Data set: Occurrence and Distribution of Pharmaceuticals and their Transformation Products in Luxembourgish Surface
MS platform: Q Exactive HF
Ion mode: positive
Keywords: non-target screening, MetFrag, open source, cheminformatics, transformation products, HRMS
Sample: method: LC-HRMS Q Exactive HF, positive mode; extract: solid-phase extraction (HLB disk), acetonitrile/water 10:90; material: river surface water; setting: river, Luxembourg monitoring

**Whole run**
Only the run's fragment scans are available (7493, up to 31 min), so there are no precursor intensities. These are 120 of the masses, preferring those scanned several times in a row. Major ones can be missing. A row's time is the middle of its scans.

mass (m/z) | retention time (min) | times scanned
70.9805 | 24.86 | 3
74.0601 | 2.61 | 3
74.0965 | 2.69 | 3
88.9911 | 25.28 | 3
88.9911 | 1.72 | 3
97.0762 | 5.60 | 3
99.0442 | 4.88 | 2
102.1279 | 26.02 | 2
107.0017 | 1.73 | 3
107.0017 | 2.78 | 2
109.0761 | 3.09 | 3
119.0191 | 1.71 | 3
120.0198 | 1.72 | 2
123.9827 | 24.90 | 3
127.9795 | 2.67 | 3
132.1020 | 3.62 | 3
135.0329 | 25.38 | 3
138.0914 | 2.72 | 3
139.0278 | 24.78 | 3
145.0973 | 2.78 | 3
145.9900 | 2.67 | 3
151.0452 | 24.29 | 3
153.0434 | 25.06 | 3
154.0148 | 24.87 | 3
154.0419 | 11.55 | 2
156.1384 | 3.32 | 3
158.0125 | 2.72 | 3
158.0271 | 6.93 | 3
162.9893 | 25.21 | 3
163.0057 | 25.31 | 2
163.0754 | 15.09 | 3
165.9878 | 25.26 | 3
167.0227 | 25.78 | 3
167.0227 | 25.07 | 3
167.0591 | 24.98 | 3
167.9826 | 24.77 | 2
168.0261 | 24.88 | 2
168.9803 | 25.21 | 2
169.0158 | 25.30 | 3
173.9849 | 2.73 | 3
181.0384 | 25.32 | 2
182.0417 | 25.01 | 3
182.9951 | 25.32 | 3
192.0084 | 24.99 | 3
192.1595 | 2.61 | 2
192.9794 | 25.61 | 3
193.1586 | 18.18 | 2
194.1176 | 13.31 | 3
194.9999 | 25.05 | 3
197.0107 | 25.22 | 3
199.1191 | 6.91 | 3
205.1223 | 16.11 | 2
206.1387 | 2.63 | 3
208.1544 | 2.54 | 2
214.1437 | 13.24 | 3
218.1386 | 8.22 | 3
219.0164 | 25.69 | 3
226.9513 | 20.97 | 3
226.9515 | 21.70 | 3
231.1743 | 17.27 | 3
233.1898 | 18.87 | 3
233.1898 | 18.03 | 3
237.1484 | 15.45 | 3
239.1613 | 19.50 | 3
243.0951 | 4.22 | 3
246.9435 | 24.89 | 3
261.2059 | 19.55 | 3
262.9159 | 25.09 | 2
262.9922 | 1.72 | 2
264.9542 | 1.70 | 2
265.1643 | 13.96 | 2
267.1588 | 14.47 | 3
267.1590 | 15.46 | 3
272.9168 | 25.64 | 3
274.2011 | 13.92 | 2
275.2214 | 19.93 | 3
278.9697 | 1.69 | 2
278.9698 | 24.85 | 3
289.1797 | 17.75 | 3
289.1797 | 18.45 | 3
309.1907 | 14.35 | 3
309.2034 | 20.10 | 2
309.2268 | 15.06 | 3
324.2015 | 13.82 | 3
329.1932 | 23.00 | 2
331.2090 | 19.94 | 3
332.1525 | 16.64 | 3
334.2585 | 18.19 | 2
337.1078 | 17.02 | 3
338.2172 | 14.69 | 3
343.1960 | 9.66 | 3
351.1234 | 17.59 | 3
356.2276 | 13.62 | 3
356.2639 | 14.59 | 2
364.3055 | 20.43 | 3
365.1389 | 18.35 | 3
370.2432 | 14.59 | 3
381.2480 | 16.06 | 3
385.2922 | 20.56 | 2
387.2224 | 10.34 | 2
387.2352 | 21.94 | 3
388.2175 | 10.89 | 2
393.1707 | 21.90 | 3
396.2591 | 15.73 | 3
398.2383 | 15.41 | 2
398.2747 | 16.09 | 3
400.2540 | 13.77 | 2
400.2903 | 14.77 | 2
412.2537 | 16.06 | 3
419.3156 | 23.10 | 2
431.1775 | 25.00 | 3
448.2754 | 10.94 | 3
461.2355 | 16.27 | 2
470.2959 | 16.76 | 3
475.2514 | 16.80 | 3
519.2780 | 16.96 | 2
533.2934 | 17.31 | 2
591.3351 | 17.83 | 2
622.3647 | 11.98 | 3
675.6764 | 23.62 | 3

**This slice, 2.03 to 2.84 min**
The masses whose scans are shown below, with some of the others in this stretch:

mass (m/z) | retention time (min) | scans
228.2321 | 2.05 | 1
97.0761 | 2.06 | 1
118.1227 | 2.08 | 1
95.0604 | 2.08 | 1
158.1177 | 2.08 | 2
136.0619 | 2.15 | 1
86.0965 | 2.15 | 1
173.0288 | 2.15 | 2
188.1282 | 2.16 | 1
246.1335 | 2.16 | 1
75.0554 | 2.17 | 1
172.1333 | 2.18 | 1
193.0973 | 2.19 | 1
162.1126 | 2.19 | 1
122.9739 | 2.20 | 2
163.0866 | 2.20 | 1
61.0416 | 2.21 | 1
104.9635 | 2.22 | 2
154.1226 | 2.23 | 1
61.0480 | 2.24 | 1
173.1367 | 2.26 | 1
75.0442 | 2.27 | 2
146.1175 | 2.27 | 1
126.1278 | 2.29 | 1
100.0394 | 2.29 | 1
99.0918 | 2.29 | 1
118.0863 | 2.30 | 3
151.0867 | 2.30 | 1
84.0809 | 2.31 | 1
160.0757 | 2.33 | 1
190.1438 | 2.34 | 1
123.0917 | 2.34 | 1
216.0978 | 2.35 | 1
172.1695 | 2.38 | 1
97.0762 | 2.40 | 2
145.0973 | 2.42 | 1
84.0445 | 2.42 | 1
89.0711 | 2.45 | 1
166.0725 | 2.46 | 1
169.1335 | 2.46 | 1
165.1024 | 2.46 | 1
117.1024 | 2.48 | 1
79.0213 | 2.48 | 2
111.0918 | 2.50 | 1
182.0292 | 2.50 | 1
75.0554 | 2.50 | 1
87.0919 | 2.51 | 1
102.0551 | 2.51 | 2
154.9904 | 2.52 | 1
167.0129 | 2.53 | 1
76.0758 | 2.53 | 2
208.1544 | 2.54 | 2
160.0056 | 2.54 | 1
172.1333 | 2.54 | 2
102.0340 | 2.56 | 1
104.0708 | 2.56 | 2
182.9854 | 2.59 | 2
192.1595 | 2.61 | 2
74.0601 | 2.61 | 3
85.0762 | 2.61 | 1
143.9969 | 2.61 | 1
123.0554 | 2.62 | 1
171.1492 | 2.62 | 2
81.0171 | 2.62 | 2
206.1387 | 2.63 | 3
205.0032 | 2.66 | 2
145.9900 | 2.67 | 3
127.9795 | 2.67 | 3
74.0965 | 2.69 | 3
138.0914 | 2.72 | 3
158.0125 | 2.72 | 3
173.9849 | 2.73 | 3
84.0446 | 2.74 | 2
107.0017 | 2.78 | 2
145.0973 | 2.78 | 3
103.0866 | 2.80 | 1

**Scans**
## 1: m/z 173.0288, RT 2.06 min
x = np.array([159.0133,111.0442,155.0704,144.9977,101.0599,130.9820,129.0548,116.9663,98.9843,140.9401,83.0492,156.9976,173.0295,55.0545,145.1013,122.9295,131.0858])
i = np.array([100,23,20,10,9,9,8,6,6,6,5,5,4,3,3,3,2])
By mass alone: 111.0442 C6H7O2+, 101.0599 C5H9O2+. No formula scored well. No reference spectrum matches.

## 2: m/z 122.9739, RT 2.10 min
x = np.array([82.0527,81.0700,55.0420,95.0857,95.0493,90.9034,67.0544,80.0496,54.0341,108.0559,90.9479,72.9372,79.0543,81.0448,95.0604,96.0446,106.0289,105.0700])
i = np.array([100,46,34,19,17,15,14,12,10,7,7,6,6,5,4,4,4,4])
No formula scored well. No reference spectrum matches.

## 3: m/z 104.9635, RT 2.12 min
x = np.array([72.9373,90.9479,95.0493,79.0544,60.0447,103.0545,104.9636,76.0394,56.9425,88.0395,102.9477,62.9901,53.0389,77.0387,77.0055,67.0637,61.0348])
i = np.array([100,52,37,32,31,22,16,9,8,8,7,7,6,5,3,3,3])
Probably not a sample metabolite as such: iron adduct ion, FeCH5O2+. Estimated probability 0.97.

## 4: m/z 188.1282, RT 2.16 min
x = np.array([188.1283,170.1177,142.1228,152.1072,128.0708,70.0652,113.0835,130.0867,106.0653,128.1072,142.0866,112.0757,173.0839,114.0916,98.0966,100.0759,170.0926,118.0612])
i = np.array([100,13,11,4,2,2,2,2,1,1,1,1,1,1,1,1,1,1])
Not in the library, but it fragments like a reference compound (CCCNC(C(=O)O)C(C)O) offset by +26.0157 = +C2H2. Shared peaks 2, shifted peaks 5. So [M+H]+ of C9H17NO3. The link is tentative.
Peaks: m/z 188.1283 C9H18NO3+ (precursor); m/z 170.1177 C9H16NO2+ (loss of H2O); m/z 152.1072 C9H14NO+ (loss of 2 H2O); m/z 142.1228 C8H16NO+ (loss of CH2O2); m/z 142.0866 C7H12NO2+ (loss of C2H6O); m/z 128.0708 C6H10NO2+ (loss of C3H8O); m/z 114.0916 C6H12NO+ (loss of C3H6O2); m/z 100.0759 C5H10NO+ (loss of C4H8O2); m/z 98.0966 C6H12N+ (loss of C3H6O3); m/z 70.0652 C4H8N+ (loss of C5H10O3)

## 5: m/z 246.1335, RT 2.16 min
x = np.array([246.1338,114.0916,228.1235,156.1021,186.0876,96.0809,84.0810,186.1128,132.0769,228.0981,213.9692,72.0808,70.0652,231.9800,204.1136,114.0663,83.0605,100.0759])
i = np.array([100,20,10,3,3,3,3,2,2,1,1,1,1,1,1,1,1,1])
Tentative composition C11H20NO5+. This spectrum alone may not be enough to confirm it. Estimated probability 0.77.
Peaks: m/z 246.1338 C11H20NO5+ (precursor); m/z 228.1235 C11H18NO4+ (loss of H2O); m/z 186.1128 C9H16NO3+ (loss of C2H4O2); m/z 156.1021 C8H14NO2+ (loss of C3H6O3); m/z 114.0916 C6H12NO+ (loss of C5H8O4); m/z 96.0809 C6H10N+ (loss of C5H10O5); m/z 84.0810 C5H10N+ (loss of C6H10O5); m/z 72.0808 C4H10N+ (loss of C7H10O5)

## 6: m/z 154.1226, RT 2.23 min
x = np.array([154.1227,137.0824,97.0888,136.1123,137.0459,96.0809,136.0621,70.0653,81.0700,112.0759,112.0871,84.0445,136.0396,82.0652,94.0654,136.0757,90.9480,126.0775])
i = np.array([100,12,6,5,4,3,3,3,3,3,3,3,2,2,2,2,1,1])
Ion formula C9H16NO+; adduct and structure open.

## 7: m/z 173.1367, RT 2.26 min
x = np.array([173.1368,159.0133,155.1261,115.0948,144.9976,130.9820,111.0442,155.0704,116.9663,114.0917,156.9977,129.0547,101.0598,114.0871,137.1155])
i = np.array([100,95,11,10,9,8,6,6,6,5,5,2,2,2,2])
Mass differences fit H2O to 155.1261. No formula scored well. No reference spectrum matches.

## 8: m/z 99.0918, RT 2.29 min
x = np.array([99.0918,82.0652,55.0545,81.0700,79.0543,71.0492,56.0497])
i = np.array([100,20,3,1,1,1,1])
Ion formula C5H11N2+; adduct and structure open. Estimated probability 1.00.
Ranked candidates for C5H10N2 [M+H]+: 5-aminopentanenitrile, N#CCCCCN: 44%; something else: 56%
Peaks: m/z 99.0918 C5H11N2+ (precursor); m/z 82.0652 C5H8N+ (loss of NH3); m/z 55.0545 C4H7+ (loss of CH4N2)

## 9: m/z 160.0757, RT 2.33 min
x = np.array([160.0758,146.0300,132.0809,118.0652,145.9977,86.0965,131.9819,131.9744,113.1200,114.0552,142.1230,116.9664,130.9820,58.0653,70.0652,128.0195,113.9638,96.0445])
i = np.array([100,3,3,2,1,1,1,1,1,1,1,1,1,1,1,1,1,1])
Likely formula C10H9NO ([M+H]+, ion C10H10NO+).

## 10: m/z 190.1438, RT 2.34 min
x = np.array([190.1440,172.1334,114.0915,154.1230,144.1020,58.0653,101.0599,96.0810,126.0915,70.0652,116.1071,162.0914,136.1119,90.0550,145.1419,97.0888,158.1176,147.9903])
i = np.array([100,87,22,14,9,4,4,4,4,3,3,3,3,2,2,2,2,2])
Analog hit: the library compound | CCCNC(C=O)C(O)C(O)C(O)CO | [M+H]+ | delta -31.9898 | -O2. (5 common, 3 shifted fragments) Likely C9H19NO3, observed as [M+H]+. The scaffold is a hypothesis.
Peaks: m/z 190.1440 C9H20NO3+ (precursor); m/z 172.1334 C9H18NO2+ (loss of H2O); m/z 158.1176 C8H16NO2+ (loss of CH4O); m/z 154.1230 C9H16NO+ (loss of 2 H2O); m/z 144.1020 C7H14NO2+ (loss of C2H6O); m/z 136.1119 C9H14N+ (loss of 3 H2O); m/z 126.0915 C7H12NO+; m/z 114.0915 C6H12NO+ (loss of C3H8O2)

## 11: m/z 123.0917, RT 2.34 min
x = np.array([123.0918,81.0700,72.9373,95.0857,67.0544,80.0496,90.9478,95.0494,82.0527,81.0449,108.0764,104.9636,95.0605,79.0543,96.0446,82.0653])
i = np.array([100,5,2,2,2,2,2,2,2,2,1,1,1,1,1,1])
Ion formula C7H11N2+; adduct and structure open. Estimated probability 0.97.
Peaks: m/z 123.0918 C7H11N2+ (precursor); m/z 95.0605 C5H7N2+ (loss of C2H4); m/z 82.0653 C5H8N+ (loss of C2H3N); m/z 81.0700 C6H9+ (loss of CH2N2); m/z 81.0449 C4H5N2+ (loss of C3H6); m/z 80.0496 C5H6N+ (loss of C2H5N); m/z 79.0543 C6H7+ (loss of CH4N2); m/z 67.0544 C5H7+ (loss of C2H4N2)

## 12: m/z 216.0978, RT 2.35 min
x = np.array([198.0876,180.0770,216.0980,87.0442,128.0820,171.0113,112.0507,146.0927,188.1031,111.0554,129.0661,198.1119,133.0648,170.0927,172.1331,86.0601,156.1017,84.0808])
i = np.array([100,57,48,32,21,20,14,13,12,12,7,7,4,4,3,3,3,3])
Likely formula C8H13N3O4 ([M+H]+, ion C8H14N3O4+). Estimated probability 0.89.
Peaks: m/z 216.0980 C8H14N3O4+ (precursor); m/z 198.0876 C8H12N3O3+ (loss of H2O); m/z 188.1031 C7H14N3O3+ (loss of CO); m/z 180.0770 C8H10N3O2+ (loss of 2 H2O); m/z 146.0927 C5H12N3O2+ (loss of C3H2O2); m/z 129.0661 C5H9N2O2+ (loss of C3H5NO2); m/z 128.0820 C5H10N3O+ (loss of C3H4O3); m/z 112.0507 C4H6N3O+ (loss of C4H8O3); m/z 111.0554 C5H7N2O+ (loss of C3H7NO3); m/z 87.0442 C4H7O2+ (loss of C4H7N3O2)

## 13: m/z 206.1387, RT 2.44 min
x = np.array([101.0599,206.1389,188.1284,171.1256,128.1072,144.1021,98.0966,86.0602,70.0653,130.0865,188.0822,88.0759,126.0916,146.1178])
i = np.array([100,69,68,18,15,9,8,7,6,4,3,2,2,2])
Likely formula C9H19NO4 ([M+H]+, ion C9H20NO4+). Estimated probability 0.95.
Peaks: m/z 206.1389 C9H20NO4+ (precursor); m/z 188.1284 C9H18NO3+ (loss of H2O); m/z 144.1021 C7H14NO2+ (loss of C2H6O2); m/z 128.1072 C7H14NO+ (loss of C2H6O3); m/z 101.0599 C5H9O2+ (loss of C4H11NO2); m/z 98.0966 C6H12N+ (loss of C3H8O4); m/z 86.0602 C4H8NO+ (loss of C5H12O3); m/z 70.0653 C4H8N+ (loss of C5H12O4)

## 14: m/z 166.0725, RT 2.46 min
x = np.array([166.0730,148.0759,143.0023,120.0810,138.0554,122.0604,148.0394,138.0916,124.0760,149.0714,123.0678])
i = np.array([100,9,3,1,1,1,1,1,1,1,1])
By mass alone: 138.0554 C7H8NO2+, 124.0760 C7H10NO+, 122.0604 C7H8NO+, 120.0810 C8H10N+. No formula scored well. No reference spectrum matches.

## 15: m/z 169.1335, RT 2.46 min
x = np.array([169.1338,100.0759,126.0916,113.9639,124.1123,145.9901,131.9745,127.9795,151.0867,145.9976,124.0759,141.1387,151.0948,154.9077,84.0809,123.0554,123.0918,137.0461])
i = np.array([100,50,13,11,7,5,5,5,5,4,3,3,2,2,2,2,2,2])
Likely formula C9H16N2O ([M+H]+, ion C9H17N2O+). Estimated probability 0.84.
Peaks: m/z 169.1338 C9H17N2O+ (precursor); m/z 141.1387 C8H17N2+ (loss of CO); m/z 126.0916 C7H12NO+ (loss of C2H5N); m/z 124.1123 C8H14N+ (loss of CH3NO); m/z 124.0759 C7H10NO+ (loss of C2H7N); m/z 100.0759 C5H10NO+ (loss of C4H7N)

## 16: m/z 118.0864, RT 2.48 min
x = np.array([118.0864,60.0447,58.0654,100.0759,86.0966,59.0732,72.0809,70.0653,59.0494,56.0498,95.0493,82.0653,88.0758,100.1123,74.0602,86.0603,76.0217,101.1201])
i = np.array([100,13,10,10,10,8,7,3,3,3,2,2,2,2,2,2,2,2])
Ion formula C5H12NO2+; adduct and structure open. Estimated probability 1.00.
Peaks: m/z 118.0864 C5H12NO2+ (precursor); m/z 100.0759 C5H10NO+ (loss of H2O); m/z 88.0758 C4H10NO+ (loss of CH2O); m/z 86.0603 C4H8NO+ (loss of CH4O); m/z 82.0653 C5H8N+ (loss of 2 H2O); m/z 74.0602 C3H8NO+ (loss of C2H4O); m/z 72.0809 C4H10N+ (loss of CH2O2); m/z 70.0653 C4H8N+ (loss of CH4O2); m/z 60.0447 C2H6NO+ (loss of C3H6O); m/z 59.0494 C3H7O+ (loss of C2H5NO); m/z 58.0654 C3H8N+ (loss of C2H4O2); m/z 56.0498 C3H6N+ (loss of C2H6O2)

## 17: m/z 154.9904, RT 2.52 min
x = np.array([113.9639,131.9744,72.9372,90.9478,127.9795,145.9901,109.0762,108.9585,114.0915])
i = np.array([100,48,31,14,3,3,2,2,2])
Likely inorganic or metal-containing ion. Estimated probability 0.80.

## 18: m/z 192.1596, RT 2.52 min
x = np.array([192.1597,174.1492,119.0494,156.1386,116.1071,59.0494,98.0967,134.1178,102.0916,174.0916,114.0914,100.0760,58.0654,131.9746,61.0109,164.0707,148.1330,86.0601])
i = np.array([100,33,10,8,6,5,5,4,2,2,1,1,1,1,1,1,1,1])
Likely formula C9H21NO3 ([M+H]+, ion C9H22NO3+). Estimated probability 0.95.
Ranked candidates for C9H21NO3 [M+H]+: Triisopropanolamine, CC(O)CN(CC(C)O)CC(C)O: 36%; something else: 64%
Peaks: m/z 192.1597 C9H22NO3+ (precursor); m/z 174.1492 C9H20NO2+ (loss of H2O); m/z 156.1386 C9H18NO+ (loss of 2 H2O); m/z 134.1178 C6H16NO2+ (loss of C3H6O); m/z 116.1071 C6H14NO+ (loss of C3H8O2); m/z 114.0914 C6H12NO+; m/z 102.0916 C5H12NO+ (loss of C4H10O2); m/z 98.0967 C6H12N+; m/z 59.0494 C3H7O+ (loss of C6H15NO2)

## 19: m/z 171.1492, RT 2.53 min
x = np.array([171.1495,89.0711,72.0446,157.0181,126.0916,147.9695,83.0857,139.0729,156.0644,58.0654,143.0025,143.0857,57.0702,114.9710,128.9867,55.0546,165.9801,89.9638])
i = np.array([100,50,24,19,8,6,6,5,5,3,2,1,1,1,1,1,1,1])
Tentatively 3-Cyclohexyl-1,1-dimethylurea, CN(C)C(=O)NC1CCCCC1 or a related isomer (C9H18N2O, [M+H]+). Estimated probability 0.53.
Ranked candidates for C9H18N2O [M+H]+: 3-Cyclohexyl-1,1-dimethylurea, CN(C)C(=O)NC1CCCCC1: 23%; something else: 77%
Peaks: m/z 171.1495 C9H19N2O+ (precursor); m/z 126.0916 C7H12NO+ (loss of C2H7N); m/z 89.0711 C3H9N2O+ (loss of C6H10); m/z 83.0857 C6H11+ (loss of C3H8N2O); m/z 72.0446 C3H6NO+ (loss of C6H13N); m/z 58.0654 C3H8N+ (loss of C6H11NO)

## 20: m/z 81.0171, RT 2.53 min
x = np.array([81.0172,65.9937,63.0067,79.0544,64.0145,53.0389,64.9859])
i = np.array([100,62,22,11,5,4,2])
Mass differences fit H2O to 63.0067. No formula scored well. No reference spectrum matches.

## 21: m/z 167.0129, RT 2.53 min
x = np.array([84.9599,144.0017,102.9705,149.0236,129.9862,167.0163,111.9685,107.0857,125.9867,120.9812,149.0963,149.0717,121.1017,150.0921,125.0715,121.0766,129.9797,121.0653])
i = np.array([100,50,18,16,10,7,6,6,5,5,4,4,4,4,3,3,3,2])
Likely inorganic or metal-containing ion. Estimated probability 0.80.

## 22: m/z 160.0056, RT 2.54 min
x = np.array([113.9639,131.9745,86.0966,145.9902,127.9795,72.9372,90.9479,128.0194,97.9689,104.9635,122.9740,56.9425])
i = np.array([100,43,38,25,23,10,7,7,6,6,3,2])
Likely inorganic or metal-containing ion. Estimated probability 0.80.

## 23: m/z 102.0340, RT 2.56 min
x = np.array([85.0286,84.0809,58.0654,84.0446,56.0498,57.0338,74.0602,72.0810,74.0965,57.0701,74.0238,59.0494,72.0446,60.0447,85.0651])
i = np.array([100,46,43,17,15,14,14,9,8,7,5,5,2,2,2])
No formula scored well. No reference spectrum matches.

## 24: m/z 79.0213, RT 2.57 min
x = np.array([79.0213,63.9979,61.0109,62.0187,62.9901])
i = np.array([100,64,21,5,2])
Best structure, with high confidence: Dimethyl sulfoxide, C[S+](C)[O-] (C2H6OS, [M+H]+). Estimated probability 0.90.
Ranked candidates for C2H6OS [M+H]+: Dimethyl sulfoxide, C[S+](C)[O-]: 90%; something else: 10%
Peaks: m/z 79.0213 C2H7OS+ (precursor); m/z 61.0109 C2H5S+ (loss of H2O)

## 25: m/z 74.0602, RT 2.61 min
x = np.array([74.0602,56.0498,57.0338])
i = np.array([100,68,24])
Likely formula C3H7NO ([M+H]+, ion C3H8NO+). Estimated probability 0.92.
Ranked candidates for C3H7NO [M+H]+: Aminoacetone, CC(=O)CN: 28%; something else: 72%
Peaks: m/z 74.0602 C3H8NO+ (precursor); m/z 57.0338 C3H5O+ (loss of NH3); m/z 56.0498 C3H6N+ (loss of H2O)

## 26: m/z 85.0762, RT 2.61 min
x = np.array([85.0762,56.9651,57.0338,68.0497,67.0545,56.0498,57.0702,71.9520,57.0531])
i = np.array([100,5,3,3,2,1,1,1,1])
Tentative composition C4H9N2+.

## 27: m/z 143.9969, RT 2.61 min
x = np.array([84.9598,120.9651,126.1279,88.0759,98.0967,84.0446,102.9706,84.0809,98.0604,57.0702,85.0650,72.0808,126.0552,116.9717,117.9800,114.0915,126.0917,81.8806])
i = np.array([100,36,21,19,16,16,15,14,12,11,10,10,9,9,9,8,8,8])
No formula scored well. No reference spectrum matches.

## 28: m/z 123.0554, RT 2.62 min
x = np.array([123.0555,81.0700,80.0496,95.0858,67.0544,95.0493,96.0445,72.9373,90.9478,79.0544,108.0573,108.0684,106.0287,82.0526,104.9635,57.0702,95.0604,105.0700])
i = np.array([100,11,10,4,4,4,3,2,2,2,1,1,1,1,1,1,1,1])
Ion formula C6H7N2O+; adduct and structure open.

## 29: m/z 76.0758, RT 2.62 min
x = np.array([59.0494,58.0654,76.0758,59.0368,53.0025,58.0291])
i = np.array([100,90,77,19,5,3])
Likely formula C3H9NO ([M+H]+, ion C3H10NO+). Estimated probability 1.00. Likely class: Organonitrogen compounds.
Ranked candidates for C3H9NO [M+H]+: Alaninol, CC(N)CO: 37%; 3-Amino-1-propanol, NCCCO: 6%; 1-Amino-2-propanol, CC(O)CN: 4%; something else: 53%
Peaks: m/z 76.0758 C3H10NO+ (precursor); m/z 59.0494 C3H7O+ (loss of NH3); m/z 58.0654 C3H8N+ (loss of H2O)

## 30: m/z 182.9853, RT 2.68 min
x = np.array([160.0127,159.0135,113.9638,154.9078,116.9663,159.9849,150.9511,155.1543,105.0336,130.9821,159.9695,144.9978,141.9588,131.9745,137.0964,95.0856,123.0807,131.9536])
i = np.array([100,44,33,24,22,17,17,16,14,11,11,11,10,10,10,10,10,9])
Probably not a sample metabolite as such: iron adduct ion, FeC5H7N2O2+. A better scan would help confirm this. Estimated probability 0.91.

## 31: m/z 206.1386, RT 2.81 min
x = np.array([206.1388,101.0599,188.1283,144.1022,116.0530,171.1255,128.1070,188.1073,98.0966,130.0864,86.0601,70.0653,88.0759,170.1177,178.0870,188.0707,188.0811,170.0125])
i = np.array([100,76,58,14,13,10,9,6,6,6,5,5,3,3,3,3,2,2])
Likely formula C9H19NO4 ([M+H]+, ion C9H20NO4+). Estimated probability 0.93.
Peaks: m/z 206.1388 C9H20NO4+ (precursor); m/z 188.1283 C9H18NO3+ (loss of H2O); m/z 144.1022 C7H14NO2+ (loss of C2H6O2); m/z 130.0864 C6H12NO2+ (loss of C3H8O2); m/z 128.1070 C7H14NO+ (loss of C2H6O3); m/z 101.0599 C5H9O2+ (loss of C4H11NO2); m/z 98.0966 C6H12N+ (loss of C3H8O4); m/z 88.0759 C4H10NO+ (loss of C5H10O3); m/z 86.0601 C4H8NO+ (loss of C5H12O3); m/z 70.0653 C4H8N+ (loss of C5H12O4)

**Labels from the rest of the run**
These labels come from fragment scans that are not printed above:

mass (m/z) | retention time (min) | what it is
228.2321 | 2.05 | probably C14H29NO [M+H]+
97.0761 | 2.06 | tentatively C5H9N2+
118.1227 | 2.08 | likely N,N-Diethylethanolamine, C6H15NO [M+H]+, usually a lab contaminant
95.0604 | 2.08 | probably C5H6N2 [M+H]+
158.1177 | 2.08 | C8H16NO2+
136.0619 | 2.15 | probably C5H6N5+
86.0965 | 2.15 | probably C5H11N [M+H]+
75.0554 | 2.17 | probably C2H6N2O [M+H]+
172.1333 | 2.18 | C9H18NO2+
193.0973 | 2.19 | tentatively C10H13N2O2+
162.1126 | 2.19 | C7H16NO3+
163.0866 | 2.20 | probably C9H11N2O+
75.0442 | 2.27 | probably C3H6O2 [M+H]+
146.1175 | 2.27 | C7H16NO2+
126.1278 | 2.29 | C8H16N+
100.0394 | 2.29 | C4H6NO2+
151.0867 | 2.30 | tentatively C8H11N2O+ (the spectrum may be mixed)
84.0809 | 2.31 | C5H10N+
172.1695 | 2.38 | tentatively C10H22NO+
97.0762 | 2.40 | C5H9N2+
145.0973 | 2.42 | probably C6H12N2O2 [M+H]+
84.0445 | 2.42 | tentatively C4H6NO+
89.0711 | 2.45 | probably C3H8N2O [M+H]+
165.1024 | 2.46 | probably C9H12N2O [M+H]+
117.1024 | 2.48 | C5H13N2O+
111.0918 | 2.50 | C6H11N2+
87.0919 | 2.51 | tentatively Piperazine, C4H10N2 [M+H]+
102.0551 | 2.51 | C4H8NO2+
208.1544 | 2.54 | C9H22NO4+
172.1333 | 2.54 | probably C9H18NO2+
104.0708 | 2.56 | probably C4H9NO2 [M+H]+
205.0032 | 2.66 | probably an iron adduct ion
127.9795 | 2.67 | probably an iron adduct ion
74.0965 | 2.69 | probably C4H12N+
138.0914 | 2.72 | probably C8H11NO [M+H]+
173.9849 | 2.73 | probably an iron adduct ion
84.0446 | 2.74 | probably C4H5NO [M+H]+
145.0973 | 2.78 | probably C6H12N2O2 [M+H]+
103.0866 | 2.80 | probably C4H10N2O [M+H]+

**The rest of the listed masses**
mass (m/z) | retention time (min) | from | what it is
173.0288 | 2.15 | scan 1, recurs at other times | unknown (perhaps background, or a peak's tail)
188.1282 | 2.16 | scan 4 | probably C9H17NO3 [M+H]+
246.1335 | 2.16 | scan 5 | tentatively C11H20NO5+
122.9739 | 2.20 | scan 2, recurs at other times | unknown (perhaps background, or a peak's tail)
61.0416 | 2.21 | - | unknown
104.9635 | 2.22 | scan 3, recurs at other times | probably an iron adduct ion (perhaps background, or a peak's tail)
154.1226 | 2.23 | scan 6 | probably C9H16NO+
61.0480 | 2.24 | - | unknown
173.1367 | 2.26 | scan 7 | unknown
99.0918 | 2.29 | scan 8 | C5H11N2+
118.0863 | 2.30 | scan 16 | C5H12NO2+
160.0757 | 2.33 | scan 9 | probably C10H9NO [M+H]+
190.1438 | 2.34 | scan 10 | probably C9H19NO3 [M+H]+
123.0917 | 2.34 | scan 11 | C7H11N2+
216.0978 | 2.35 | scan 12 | probably C8H13N3O4 [M+H]+
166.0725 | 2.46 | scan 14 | unknown
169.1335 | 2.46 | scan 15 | probably C9H16N2O [M+H]+
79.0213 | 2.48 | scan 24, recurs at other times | Dimethyl sulfoxide, C2H6OS [M+H]+, usually a lab contaminant (perhaps background, or a peak's tail)
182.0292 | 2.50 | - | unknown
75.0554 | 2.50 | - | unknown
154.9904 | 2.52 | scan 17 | probably an inorganic or metal-containing ion
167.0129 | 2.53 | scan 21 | probably an inorganic or metal-containing ion
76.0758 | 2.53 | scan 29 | probably C3H9NO [M+H]+
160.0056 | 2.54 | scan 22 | probably an inorganic or metal-containing ion
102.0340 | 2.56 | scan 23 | unknown
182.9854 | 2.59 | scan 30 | probably an iron adduct ion
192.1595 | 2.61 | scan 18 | probably C9H21NO3 [M+H]+
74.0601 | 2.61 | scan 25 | probably C3H7NO [M+H]+
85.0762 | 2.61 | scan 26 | tentatively C4H9N2+
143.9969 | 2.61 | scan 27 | unknown
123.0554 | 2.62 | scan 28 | probably C6H7N2O+
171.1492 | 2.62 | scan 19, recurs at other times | tentatively 3-Cyclohexyl-1,1-dimethylurea or an isomer, C9H18N2O [M+H]+ (perhaps background, or a peak's tail)
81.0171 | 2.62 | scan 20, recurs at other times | unknown (perhaps background, or a peak's tail)
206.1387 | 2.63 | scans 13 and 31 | probably C9H19NO4 [M+H]+
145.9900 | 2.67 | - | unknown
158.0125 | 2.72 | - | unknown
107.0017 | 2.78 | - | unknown